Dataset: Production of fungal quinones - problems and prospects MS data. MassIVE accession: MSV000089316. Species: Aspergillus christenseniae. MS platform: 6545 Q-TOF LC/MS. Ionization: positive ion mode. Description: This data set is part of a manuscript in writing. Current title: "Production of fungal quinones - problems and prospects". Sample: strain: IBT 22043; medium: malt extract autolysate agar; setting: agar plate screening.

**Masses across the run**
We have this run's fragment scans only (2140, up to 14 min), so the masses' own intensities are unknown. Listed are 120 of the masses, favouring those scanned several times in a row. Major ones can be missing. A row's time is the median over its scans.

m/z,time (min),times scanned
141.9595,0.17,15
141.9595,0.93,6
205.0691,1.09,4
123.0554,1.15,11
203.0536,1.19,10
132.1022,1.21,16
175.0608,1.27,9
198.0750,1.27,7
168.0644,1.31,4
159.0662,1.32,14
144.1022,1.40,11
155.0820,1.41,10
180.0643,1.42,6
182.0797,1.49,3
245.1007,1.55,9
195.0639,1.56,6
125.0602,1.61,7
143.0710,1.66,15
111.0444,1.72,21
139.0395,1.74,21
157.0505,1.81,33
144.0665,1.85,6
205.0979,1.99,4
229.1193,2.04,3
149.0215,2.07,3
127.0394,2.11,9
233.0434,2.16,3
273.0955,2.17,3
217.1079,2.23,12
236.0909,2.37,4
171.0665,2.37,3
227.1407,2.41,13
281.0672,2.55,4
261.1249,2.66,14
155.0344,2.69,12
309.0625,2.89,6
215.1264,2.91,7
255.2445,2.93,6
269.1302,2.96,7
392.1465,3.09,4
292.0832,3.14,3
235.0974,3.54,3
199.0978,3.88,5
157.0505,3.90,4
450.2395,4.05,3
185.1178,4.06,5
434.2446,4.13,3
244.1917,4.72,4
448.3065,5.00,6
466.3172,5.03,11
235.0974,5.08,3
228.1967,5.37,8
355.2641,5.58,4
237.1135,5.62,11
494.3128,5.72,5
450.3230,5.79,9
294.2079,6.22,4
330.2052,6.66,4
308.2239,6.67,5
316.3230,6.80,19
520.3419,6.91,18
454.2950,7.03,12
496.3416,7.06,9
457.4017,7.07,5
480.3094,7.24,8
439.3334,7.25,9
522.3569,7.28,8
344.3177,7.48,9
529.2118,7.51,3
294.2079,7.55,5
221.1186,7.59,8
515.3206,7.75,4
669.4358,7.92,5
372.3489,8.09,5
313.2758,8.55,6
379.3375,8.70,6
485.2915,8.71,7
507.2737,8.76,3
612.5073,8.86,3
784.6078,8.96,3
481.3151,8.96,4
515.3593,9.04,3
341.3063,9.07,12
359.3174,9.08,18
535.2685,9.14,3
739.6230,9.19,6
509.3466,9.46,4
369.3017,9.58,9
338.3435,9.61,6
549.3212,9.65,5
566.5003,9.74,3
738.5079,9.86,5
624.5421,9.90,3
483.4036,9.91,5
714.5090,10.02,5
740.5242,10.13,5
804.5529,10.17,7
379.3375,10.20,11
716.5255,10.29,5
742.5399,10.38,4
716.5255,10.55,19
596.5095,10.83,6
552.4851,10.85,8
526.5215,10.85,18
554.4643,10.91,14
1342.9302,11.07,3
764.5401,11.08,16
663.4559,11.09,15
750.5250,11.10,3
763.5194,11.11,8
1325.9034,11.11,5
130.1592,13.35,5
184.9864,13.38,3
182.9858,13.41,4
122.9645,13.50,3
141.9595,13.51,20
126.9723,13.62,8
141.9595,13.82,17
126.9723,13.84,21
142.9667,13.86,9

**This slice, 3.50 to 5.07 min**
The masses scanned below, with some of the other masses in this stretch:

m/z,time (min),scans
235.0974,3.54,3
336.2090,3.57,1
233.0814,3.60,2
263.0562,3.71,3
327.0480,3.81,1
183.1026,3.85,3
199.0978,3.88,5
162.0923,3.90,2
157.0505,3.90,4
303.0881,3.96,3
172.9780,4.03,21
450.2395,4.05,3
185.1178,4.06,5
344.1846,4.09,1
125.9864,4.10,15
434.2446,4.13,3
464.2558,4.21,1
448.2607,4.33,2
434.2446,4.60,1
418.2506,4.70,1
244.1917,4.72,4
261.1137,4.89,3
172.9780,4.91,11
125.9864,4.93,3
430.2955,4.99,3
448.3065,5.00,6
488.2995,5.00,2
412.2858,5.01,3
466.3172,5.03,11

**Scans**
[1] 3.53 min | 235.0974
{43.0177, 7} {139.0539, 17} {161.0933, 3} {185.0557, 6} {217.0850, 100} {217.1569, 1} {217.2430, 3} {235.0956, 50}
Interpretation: Ion C13H15O4+, likely [M+H]+ of C13H14O4; structure open. (p = 0.81).
Peaks: 43.0177 C2H3O+; 139.0539 C11H7+; 217.0850 C13H13O3+ (loss of H2O); 235.0956 C13H15O4+ precursor

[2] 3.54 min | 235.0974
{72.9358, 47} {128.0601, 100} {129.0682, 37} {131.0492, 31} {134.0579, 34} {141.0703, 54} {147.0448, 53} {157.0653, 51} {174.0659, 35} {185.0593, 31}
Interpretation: Composition C13H15O4+; not identified further.

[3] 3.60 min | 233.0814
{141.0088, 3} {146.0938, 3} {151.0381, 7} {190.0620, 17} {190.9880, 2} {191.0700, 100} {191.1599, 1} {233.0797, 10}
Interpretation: Ion C13H13O4+, likely [M+H]+ of C13H12O4; structure open. (p = 0.99). Likely class: Benzopyrans.
Peaks: 151.0381 C8H7O3+ (loss of C5H6O); 190.0620 C11H10O3+•; 191.0700 C11H11O3+ (loss of C2H2O); 233.0797 C13H13O4+ precursor
Ranked candidates for C13H12O4 [M+H]+: Aloesone, CC(=O)Cc1cc(=O)c2c(C)cc(O)cc2o1: 22%; 2-acetonyl-5-hydroxy-7-methyl chromone, CC(=O)Cc1cc(=O)c2c(O)cc(C)cc2o1: 6%; not listed: 72%

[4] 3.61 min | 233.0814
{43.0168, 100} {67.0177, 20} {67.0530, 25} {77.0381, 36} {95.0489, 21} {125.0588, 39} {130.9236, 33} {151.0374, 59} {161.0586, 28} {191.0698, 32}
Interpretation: Ion C13H13O4+, likely [M+H]+ of C13H12O4; structure open. (p = 0.95). Likely class: Benzopyrans.
Peaks: 43.0168 C2H3O+; 67.0177 C4H3O+; 67.0530 C5H7+; 77.0381 C6H5+; 95.0489 C6H7O+; 125.0588 C7H9O2+; 151.0374 C8H7O3+ (loss of C5H6O); 161.0586 C10H9O2+ (loss of C3H4O2); 191.0698 C11H11O3+ (loss of C2H2O)

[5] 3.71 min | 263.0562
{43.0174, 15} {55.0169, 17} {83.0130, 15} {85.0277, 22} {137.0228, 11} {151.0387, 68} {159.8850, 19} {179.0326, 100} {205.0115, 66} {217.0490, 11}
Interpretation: Ion C13H11O6+, likely [M+H]+ of C13H10O6; structure open. (p = 0.80).
Peaks: 43.0174 C2H3O+; 55.0169 C3H3O+; 83.0130 C4H3O2+; 85.0277 C4H5O2+; 137.0228 C7H5O3+; 151.0387 C8H7O3+; 179.0326 C9H7O4+ (loss of C4H4O2); 217.0490 C12H9O4+ (loss of CH2O2)
Ranked candidates for C13H10O6 [M+H]+: CC1=CC(=O)C(=Cc2c(O)cc(C)oc2=O)C(=O)O1: 23%; Erubescenschromone A, CC1=CC(=O)C2(COc3cc(O)c(O)cc3C2=O)O1: 5%; not listed: 72%

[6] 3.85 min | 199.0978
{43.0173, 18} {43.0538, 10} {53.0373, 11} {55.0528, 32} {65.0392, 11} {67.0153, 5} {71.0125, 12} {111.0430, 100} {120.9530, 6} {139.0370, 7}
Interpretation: Composition C10H15O4+; not identified further. (p = 0.97).
Peaks: 43.0173 C2H3O+; 43.0538 C3H7+; 53.0373 C4H5+; 71.0125 C3H3O2+; 111.0430 C6H7O2+ (loss of C4H8O2)

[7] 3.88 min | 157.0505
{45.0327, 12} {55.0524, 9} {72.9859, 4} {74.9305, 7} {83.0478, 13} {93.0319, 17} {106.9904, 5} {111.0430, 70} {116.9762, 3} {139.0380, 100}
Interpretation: Ion C7H9O4+, likely [M+H]+ of C7H8O4; structure open. (p = 0.95).
Peaks: 45.0327 C2H5O+; 83.0478 C5H7O+ (loss of C2H2O3); 93.0319 C6H5O+ (loss of CH2O2 + H2O); 111.0430 C6H7O2+ (loss of CH2O2); 139.0380 C7H7O3+ (loss of H2O)

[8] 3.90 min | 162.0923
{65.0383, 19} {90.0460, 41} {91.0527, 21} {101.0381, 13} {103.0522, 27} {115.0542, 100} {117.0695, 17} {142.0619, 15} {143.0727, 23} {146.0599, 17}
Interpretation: Ion C10H12NO+, likely [M+H]+ of C10H11NO; structure open. (p = 0.91).
Peaks: 65.0383 C5H5+ (loss of C5H7NO); 90.0460 C7H6+•; 91.0527 C7H7+ (loss of C3H5NO); 101.0381 C8H5+ (loss of C2H7NO); 115.0542 C9H7+ (loss of CH5NO); 117.0695 C9H9+ (loss of CH3NO); 143.0727 C10H9N+•; 146.0599 C9H8NO+ (loss of CH4)
Ranked candidates for C10H11NO [M+H]+: Indole-3-ethanol, OCCc1c[nH]c2ccccc12: 23%; 5-methyl-3,4-dihydroisoquinolin-1(2H)-one, Cc1cccc2c1CCNC2=O: 6%; (NE)-N-(3,4-dihydro-2H-naphthalen-1-ylidene)hydroxylamine, ON=C1CCCc2ccccc21: 5%; not listed: 66%

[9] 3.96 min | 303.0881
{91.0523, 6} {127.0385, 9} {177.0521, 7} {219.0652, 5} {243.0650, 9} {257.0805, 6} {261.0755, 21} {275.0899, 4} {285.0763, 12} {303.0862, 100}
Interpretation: Tentative composition C16H15O6+.

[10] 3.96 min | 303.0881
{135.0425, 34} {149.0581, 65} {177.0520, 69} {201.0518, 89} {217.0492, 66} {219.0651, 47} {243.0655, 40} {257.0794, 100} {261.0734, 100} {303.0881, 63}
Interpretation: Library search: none. No formula scored well. Precursor loses CH2O2 to 257.0794.

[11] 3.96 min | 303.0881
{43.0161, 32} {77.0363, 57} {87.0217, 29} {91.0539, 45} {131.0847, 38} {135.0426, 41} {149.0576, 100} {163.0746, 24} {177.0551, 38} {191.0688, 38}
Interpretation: Tentative composition C16H15O6+. (p = 0.80).
Peaks: 91.0539 C7H7+; 131.0847 C10H11+; 135.0426 C8H7O2+; 163.0746 C10H11O2+; 191.0688 C11H11O3+
Ranked candidates for C16H14O6 [M+H]+: O=C(Cc1ccc2c(c1)OCCO2)c1ccc(O)c(O)c1O: 19%; O=C(Cc1ccc2c(c1)OCCO2)c1c(O)cc(O)cc1O: 14%; Pterocarpadiol B, COc1ccc2c(c1)OC1C3(O)C=CC(=O)C=C3OCC21O: 5%; not listed: 62%

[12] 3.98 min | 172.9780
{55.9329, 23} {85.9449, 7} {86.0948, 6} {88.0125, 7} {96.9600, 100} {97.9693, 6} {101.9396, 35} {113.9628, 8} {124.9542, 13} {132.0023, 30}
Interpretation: Likely inorganic or metal-containing ion. (p = 0.80)

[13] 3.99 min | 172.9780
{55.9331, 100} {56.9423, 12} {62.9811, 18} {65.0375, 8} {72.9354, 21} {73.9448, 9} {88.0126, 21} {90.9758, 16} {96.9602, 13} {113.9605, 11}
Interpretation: Likely inorganic or metal-containing ion. (p = 0.80)

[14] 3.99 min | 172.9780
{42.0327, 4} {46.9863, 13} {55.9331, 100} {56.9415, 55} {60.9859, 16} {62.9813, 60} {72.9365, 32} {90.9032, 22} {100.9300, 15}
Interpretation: Likely inorganic or metal-containing ion. (p = 0.80)

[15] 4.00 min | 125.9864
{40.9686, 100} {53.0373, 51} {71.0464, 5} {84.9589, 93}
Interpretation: Likely inorganic or metal-containing ion. (p = 0.80)

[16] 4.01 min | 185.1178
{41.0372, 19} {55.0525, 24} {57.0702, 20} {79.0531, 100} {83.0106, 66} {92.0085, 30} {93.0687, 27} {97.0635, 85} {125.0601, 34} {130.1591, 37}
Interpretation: Tentative composition C10H17O3+. (p = 0.75).
Peaks: 57.0702 C4H9+; 79.0531 C6H7+; 93.0687 C7H9+ (loss of C3H8O3); 97.0635 C6H9O+ (loss of C4H8O2)

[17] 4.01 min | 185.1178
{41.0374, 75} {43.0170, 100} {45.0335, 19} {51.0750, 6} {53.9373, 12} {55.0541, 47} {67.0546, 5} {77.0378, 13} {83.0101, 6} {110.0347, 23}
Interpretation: Tentative composition C10H17O3+. (p = 0.75).
Peaks: 41.0374 C3H5+; 43.0170 C2H3O+; 45.0335 C2H5O+; 55.0541 C4H7+; 67.0546 C5H7+; 77.0378 C6H5+; 110.0347 C6H6O2+•

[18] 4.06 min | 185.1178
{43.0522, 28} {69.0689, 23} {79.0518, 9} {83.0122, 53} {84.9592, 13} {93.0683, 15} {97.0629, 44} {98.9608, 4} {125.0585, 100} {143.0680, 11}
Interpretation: Ion C10H17O3+, likely [M+H]+ of C10H16O3; structure open. This scan alone may not settle the call. (p = 0.85).
Peaks: 69.0689 C5H9+; 83.0122 C4H3O2+; 125.0585 C7H9O2+ (loss of C3H8O)

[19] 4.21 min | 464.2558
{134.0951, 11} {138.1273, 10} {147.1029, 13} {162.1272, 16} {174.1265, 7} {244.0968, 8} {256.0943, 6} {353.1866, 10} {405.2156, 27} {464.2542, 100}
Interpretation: Ion C27H34N3O4+, likely [M+H]+ of C27H33N3O4; structure open. (p = 0.95).
Peaks: 134.0951 C9H12N+; 138.1273 C9H16N+; 147.1029 C10H13N+•; 162.1272 C11H16N+; 174.1265 C12H16N+; 244.0968 C17H12N2+•; 256.0943 C15H14NO3+; 405.2156 C25H29N2O3+ (loss of C2H5NO); 464.2542 C27H34N3O4+ precursor
Ranked candidates for C27H33N3O4 [M+H]+: Paraherquamide b, CN1C(=O)C23CCCN2CC12CC1(C(=O)Nc4c1ccc1c4OC=CC(C)(C)O1)C(C)(C)C2C3: 29%; C=C1COc2ccc3c(c2OC1)NC(=O)C31CC23CN4CCCCC4(CC2C1(C)C)C(=O)N3C: 4%; not listed: 67%

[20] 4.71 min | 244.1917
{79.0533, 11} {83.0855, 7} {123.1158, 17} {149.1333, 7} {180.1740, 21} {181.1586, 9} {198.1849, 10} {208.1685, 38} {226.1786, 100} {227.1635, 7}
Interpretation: Ion C13H26NO3+, likely [M+H]+ of C13H25NO3; structure open. (p = 0.93). Likely class: Fatty Acyls.
Peaks: 79.0533 C6H7+; 83.0855 C6H11+; 123.1158 C9H15+; 180.1740 C12H22N+ (loss of CH2O2 + H2O); 181.1586 C12H21O+ (loss of CH5NO2); 198.1849 C12H24NO+ (loss of CH2O2); 208.1685 C13H22NO+ (loss of 2 H2O); 226.1786 C13H24NO2+ (loss of H2O); 227.1635 C13H23O3+ (loss of NH3)
Ranked candidates for C13H25NO3 [M+H]+: 13-amino-13-oxotridecanoic acid, NC(=O)CCCCCCCCCCCC(=O)O (in silico): 21%; not listed: 79%

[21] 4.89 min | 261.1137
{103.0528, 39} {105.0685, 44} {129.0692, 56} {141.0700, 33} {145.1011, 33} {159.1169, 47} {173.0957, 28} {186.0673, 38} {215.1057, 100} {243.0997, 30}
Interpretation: Composition C15H17O4+; not identified further. (p = 1.00).
Peaks: 103.0528 C8H7+; 105.0685 C8H9+; 129.0692 C10H9+; 145.1011 C11H13+; 173.0957 C12H13O+ (loss of C3H4O3); 186.0673 C12H10O2+•; 215.1057 C14H15O2+ (loss of CH2O2); 243.0997 C15H15O3+ (loss of H2O)

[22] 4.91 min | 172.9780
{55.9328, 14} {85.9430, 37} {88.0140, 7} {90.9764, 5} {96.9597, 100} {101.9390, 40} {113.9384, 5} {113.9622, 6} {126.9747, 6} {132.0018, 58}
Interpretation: Likely inorganic or metal-containing ion. (p = 0.80)

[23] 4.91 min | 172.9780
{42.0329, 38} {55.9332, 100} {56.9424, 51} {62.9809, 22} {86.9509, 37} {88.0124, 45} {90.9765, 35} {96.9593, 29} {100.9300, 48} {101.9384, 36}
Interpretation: Likely inorganic or metal-containing ion. (p = 0.80)

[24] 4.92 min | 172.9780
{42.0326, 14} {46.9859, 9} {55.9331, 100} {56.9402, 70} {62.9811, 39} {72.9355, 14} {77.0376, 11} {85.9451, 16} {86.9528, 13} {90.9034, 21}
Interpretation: Likely inorganic or metal-containing ion. (p = 0.80)

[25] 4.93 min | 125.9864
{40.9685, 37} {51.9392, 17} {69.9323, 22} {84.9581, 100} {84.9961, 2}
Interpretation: Likely inorganic or metal-containing ion. (p = 0.65)

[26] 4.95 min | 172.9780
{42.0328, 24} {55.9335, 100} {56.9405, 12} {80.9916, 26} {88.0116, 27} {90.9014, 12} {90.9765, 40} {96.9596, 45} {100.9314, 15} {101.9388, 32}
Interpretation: Likely inorganic or metal-containing ion. (p = 0.80)

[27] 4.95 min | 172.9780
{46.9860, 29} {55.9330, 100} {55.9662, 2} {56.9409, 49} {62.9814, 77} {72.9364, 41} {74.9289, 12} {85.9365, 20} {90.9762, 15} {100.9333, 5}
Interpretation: Likely inorganic or metal-containing ion. (p = 0.80)

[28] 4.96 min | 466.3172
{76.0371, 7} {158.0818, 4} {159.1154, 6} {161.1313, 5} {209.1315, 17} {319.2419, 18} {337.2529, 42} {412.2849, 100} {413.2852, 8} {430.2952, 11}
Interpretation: Composition C26H44NO6+; not identified further. This scan alone may not settle the call.

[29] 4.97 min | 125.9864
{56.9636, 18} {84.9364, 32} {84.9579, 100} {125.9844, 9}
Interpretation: Likely inorganic or metal-containing ion. (p = 0.80)

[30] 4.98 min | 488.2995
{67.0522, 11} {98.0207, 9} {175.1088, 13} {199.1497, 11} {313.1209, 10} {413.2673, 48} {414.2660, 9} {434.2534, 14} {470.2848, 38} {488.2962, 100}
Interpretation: Tentatively glycocholic acid, CC(CCC(=O)NCC(=O)O)C1CCC2C3C(O)CC4CC(O)CCC4(C)C3CC(O)C12C or a related isomer (C26H43NO6, [M+Na]+). (p = 0.69). Likely class: Steroids and steroid derivatives.
Peaks: 98.0207 C2H5NNaO2+; 175.1088 C10H16NaO+; 413.2673 C26H37O4+; 470.2848 C26H41NNaO5+ (loss of H2O); 488.2962 C26H43NNaO6+ precursor

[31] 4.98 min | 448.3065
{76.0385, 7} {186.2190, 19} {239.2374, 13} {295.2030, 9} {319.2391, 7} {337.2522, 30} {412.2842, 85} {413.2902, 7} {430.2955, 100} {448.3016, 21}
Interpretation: Composition C26H42NO5+; not identified further. This scan alone may not settle the call.

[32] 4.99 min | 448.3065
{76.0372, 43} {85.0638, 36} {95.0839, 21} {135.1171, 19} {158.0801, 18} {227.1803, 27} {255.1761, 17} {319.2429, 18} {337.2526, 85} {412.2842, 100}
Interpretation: Composition C26H42NO5+; not identified further.

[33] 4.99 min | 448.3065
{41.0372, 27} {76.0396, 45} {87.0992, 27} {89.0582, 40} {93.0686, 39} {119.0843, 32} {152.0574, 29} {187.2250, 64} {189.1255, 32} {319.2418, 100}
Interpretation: Tentative composition C26H42NO5+. (p = 0.80).
Peaks: 76.0396 C2H6NO2+; 93.0686 C7H9+; 119.0843 C9H11+; 189.1255 C13H17O+; 319.2418 C24H31+

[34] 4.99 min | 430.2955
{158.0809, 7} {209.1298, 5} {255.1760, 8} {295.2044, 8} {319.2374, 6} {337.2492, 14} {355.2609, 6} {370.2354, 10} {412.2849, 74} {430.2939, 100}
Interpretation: Tentative composition C26H40NO4+. Another ion of the same compound would help confirm this.

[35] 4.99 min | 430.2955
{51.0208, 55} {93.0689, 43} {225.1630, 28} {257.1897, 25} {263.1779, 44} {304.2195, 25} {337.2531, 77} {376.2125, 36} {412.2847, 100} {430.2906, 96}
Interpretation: Tentative composition C26H40NO4+. This scan alone may not settle the call.

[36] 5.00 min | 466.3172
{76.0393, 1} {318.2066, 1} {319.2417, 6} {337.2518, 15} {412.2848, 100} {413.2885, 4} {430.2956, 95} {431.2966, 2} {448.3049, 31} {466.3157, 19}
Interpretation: Elutes with scan 30, and together they fit one molecule, C26H43NO6, as [M+Na]+ there and [M+H]+ here. That would make the ion C26H44NO6+.

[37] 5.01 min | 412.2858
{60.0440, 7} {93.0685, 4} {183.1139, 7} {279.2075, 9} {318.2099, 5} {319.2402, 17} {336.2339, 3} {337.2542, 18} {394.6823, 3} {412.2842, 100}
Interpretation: Tentative composition C26H38NO3+. Possibly formed in the source.

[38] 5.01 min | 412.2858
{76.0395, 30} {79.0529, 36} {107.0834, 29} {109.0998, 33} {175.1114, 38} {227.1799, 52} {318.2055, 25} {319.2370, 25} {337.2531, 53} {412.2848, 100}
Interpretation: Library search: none. No formula scored well. Fragments with one fitting formula: 109.0998 C8H13+, 79.0529 C6H7+, 76.0395 C2H6NO2+.

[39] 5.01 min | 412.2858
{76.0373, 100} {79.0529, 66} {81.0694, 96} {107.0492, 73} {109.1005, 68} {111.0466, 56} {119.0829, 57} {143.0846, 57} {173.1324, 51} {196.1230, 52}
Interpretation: Tentative composition C26H38NO3+. This scan alone may not settle the call. (p = 0.90).
Peaks: 79.0529 C6H7+; 81.0694 C6H9+; 107.0492 C7H7O+; 109.1005 C8H13+; 143.0846 C11H11+; 173.1324 C13H17+; 196.1230 C15H16+•

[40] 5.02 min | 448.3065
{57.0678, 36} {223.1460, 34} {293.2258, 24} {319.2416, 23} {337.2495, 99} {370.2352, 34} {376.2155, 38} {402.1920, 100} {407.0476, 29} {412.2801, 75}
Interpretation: Tentative composition C26H42NO5+.

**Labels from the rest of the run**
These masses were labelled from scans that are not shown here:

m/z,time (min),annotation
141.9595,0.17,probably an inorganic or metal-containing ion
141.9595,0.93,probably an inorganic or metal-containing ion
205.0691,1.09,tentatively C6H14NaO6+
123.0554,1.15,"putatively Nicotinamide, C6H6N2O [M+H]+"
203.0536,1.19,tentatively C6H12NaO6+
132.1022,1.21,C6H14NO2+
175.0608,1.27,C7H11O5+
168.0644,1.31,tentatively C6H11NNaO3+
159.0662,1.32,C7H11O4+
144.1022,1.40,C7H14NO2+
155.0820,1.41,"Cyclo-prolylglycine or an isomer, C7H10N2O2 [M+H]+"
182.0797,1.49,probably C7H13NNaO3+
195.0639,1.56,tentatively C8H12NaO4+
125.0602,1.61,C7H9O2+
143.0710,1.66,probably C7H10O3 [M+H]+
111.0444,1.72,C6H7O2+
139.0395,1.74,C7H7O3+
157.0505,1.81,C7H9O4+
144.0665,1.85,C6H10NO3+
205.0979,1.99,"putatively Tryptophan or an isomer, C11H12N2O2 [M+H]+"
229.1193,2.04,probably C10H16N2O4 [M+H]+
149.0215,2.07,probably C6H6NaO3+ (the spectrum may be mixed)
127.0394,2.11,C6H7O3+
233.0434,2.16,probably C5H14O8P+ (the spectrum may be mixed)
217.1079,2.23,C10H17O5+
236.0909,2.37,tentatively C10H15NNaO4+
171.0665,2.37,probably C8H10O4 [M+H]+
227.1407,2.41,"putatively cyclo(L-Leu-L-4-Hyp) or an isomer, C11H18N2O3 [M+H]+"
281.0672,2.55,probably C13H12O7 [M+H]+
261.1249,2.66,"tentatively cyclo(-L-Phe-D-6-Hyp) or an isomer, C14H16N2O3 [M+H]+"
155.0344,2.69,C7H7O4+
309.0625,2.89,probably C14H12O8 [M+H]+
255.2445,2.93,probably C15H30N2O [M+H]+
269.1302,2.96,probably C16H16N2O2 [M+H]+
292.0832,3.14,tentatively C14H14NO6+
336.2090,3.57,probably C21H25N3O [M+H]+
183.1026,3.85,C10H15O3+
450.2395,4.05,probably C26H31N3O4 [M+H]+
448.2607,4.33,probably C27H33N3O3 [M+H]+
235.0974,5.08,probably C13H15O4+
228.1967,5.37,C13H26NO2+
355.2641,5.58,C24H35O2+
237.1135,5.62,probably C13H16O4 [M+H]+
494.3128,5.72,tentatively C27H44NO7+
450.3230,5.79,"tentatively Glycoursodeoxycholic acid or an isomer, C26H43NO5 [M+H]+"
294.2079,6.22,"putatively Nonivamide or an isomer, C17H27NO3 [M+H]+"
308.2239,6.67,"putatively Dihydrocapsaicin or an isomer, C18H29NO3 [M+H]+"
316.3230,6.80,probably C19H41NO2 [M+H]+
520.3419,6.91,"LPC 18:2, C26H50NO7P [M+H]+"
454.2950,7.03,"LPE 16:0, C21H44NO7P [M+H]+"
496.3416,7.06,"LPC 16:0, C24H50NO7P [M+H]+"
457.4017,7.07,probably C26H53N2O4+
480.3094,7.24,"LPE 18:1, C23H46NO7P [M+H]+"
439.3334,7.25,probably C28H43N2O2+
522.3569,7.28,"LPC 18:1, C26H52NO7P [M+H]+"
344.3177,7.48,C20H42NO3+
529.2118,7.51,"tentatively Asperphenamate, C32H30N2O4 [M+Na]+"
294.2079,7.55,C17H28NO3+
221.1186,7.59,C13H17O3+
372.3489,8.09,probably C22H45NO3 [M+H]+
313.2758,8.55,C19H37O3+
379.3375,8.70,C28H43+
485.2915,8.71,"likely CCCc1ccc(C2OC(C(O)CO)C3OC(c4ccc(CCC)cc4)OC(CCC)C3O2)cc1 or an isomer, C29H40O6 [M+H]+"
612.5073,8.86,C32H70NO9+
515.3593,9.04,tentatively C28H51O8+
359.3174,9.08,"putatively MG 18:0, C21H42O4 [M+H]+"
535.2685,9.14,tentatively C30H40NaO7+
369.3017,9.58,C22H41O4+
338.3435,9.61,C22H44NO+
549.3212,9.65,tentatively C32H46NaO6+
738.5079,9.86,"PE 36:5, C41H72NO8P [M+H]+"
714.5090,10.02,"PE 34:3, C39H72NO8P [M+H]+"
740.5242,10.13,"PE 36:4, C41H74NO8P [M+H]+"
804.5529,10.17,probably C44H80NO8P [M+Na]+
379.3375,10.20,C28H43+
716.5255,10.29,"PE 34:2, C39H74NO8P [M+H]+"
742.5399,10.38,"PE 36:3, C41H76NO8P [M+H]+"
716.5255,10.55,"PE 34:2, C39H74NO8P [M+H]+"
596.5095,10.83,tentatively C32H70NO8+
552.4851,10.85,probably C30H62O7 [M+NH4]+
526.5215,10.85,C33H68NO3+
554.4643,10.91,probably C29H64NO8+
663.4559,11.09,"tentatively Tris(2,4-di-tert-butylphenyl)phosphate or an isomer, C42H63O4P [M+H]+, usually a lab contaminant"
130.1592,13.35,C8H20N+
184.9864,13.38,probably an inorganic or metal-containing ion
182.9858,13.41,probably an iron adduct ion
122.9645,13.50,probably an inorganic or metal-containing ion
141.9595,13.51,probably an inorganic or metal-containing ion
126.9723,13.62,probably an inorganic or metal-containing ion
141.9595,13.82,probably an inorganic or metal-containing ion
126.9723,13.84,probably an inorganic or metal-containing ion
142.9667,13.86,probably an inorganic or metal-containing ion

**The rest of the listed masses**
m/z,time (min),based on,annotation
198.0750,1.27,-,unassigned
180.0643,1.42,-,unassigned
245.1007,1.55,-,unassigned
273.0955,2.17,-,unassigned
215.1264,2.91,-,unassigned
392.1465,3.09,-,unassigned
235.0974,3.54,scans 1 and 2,probably C13H14O4 [M+H]+
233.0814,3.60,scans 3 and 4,probably C13H12O4 [M+H]+
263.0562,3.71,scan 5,probably C13H10O6 [M+H]+
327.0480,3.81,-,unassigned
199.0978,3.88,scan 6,C10H15O4+
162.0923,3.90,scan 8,probably C10H11NO [M+H]+
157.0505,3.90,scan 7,probably C7H8O4 [M+H]+
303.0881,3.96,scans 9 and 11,tentatively C16H15O6+
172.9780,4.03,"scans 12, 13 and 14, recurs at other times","probably an inorganic or metal-containing ion (perhaps background, or a peak's tail)"
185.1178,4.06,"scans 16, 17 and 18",probably C10H16O3 [M+H]+
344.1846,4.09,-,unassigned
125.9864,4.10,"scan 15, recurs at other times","probably an inorganic or metal-containing ion (perhaps background, or a peak's tail)"
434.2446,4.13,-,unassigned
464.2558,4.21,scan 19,probably C27H33N3O4 [M+H]+
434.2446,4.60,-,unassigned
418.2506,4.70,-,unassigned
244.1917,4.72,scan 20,probably C13H25NO3 [M+H]+
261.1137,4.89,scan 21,C15H17O4+
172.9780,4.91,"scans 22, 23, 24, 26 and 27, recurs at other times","probably an inorganic or metal-containing ion (perhaps background, or a peak's tail)"
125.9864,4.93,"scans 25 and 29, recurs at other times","probably an inorganic or metal-containing ion (perhaps background, or a peak's tail)"
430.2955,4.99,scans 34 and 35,tentatively C26H40NO4+
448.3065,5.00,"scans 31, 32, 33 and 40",probably C26H42NO5+
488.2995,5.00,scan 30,"tentatively glycocholic acid or an isomer, C26H43NO6 [M+Na]+"
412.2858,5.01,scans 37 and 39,tentatively C26H38NO3+
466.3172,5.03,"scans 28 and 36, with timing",probably [M+H]+ of the molecule that gives 488.2995 (tentatively glycocholic acid or an isomer)
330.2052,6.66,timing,probably [M+Na]+ of the molecule that gives 308.2239 (putatively Dihydrocapsaicin or an isomer)
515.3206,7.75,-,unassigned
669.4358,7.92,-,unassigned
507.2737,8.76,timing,probably [M+Na]+ of the molecule that gives 485.2915 (C29H40O6)
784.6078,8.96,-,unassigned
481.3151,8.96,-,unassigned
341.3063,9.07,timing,probably [M+H-H2O]+ of the molecule that gives 359.3174 (putatively MG 18:0)
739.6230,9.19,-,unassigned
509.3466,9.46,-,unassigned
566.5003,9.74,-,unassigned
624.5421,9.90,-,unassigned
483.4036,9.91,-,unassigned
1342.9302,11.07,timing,"probably [2M+NH4]+ of the molecule that gives 663.4559 (tentatively Tris(2,4-di-tert-butylphenyl)phosphate or an isomer), usually a lab contaminant"
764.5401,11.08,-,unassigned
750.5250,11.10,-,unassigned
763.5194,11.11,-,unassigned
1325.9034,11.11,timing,"probably [2M+H]+ of the molecule that gives 663.4559 (tentatively Tris(2,4-di-tert-butylphenyl)phosphate or an isomer), usually a lab contaminant"

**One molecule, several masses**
- At 5.00 min, 2 masses probably come from one molecule, tentatively glycocholic acid or an isomer (C26H43NO6): 488.2995 [M+Na]+ and 466.3172 [M+H]+.
- At 6.67 min, 2 masses probably come from one molecule, putatively Dihydrocapsaicin or an isomer (C18H29NO3): 308.2239 [M+H]+ and 330.2052 [M+Na]+.
- At 8.71 min, 2 masses probably come from one molecule, likely CCCc1ccc(C2OC(C(O)CO)C3OC(c4ccc(CCC)cc4)OC(CCC)C3O2)cc1 or an isomer (C29H40O6): 485.2915 [M+H]+ and 507.2737 [M+Na]+.
- At 9.08 min, 2 masses probably come from one molecule, putatively MG 18:0 (C21H42O4): 359.3174 [M+H]+ and 341.3063 [M+H-H2O]+.
- At 11.09 min, 3 masses probably come from one molecule, tentatively Tris(2,4-di-tert-butylphenyl)phosphate or an isomer (C42H63O4P), usually a lab contaminant: 663.4559 [M+H]+, 1325.9034 [2M+H]+ and 1342.9302 [2M+NH4]+.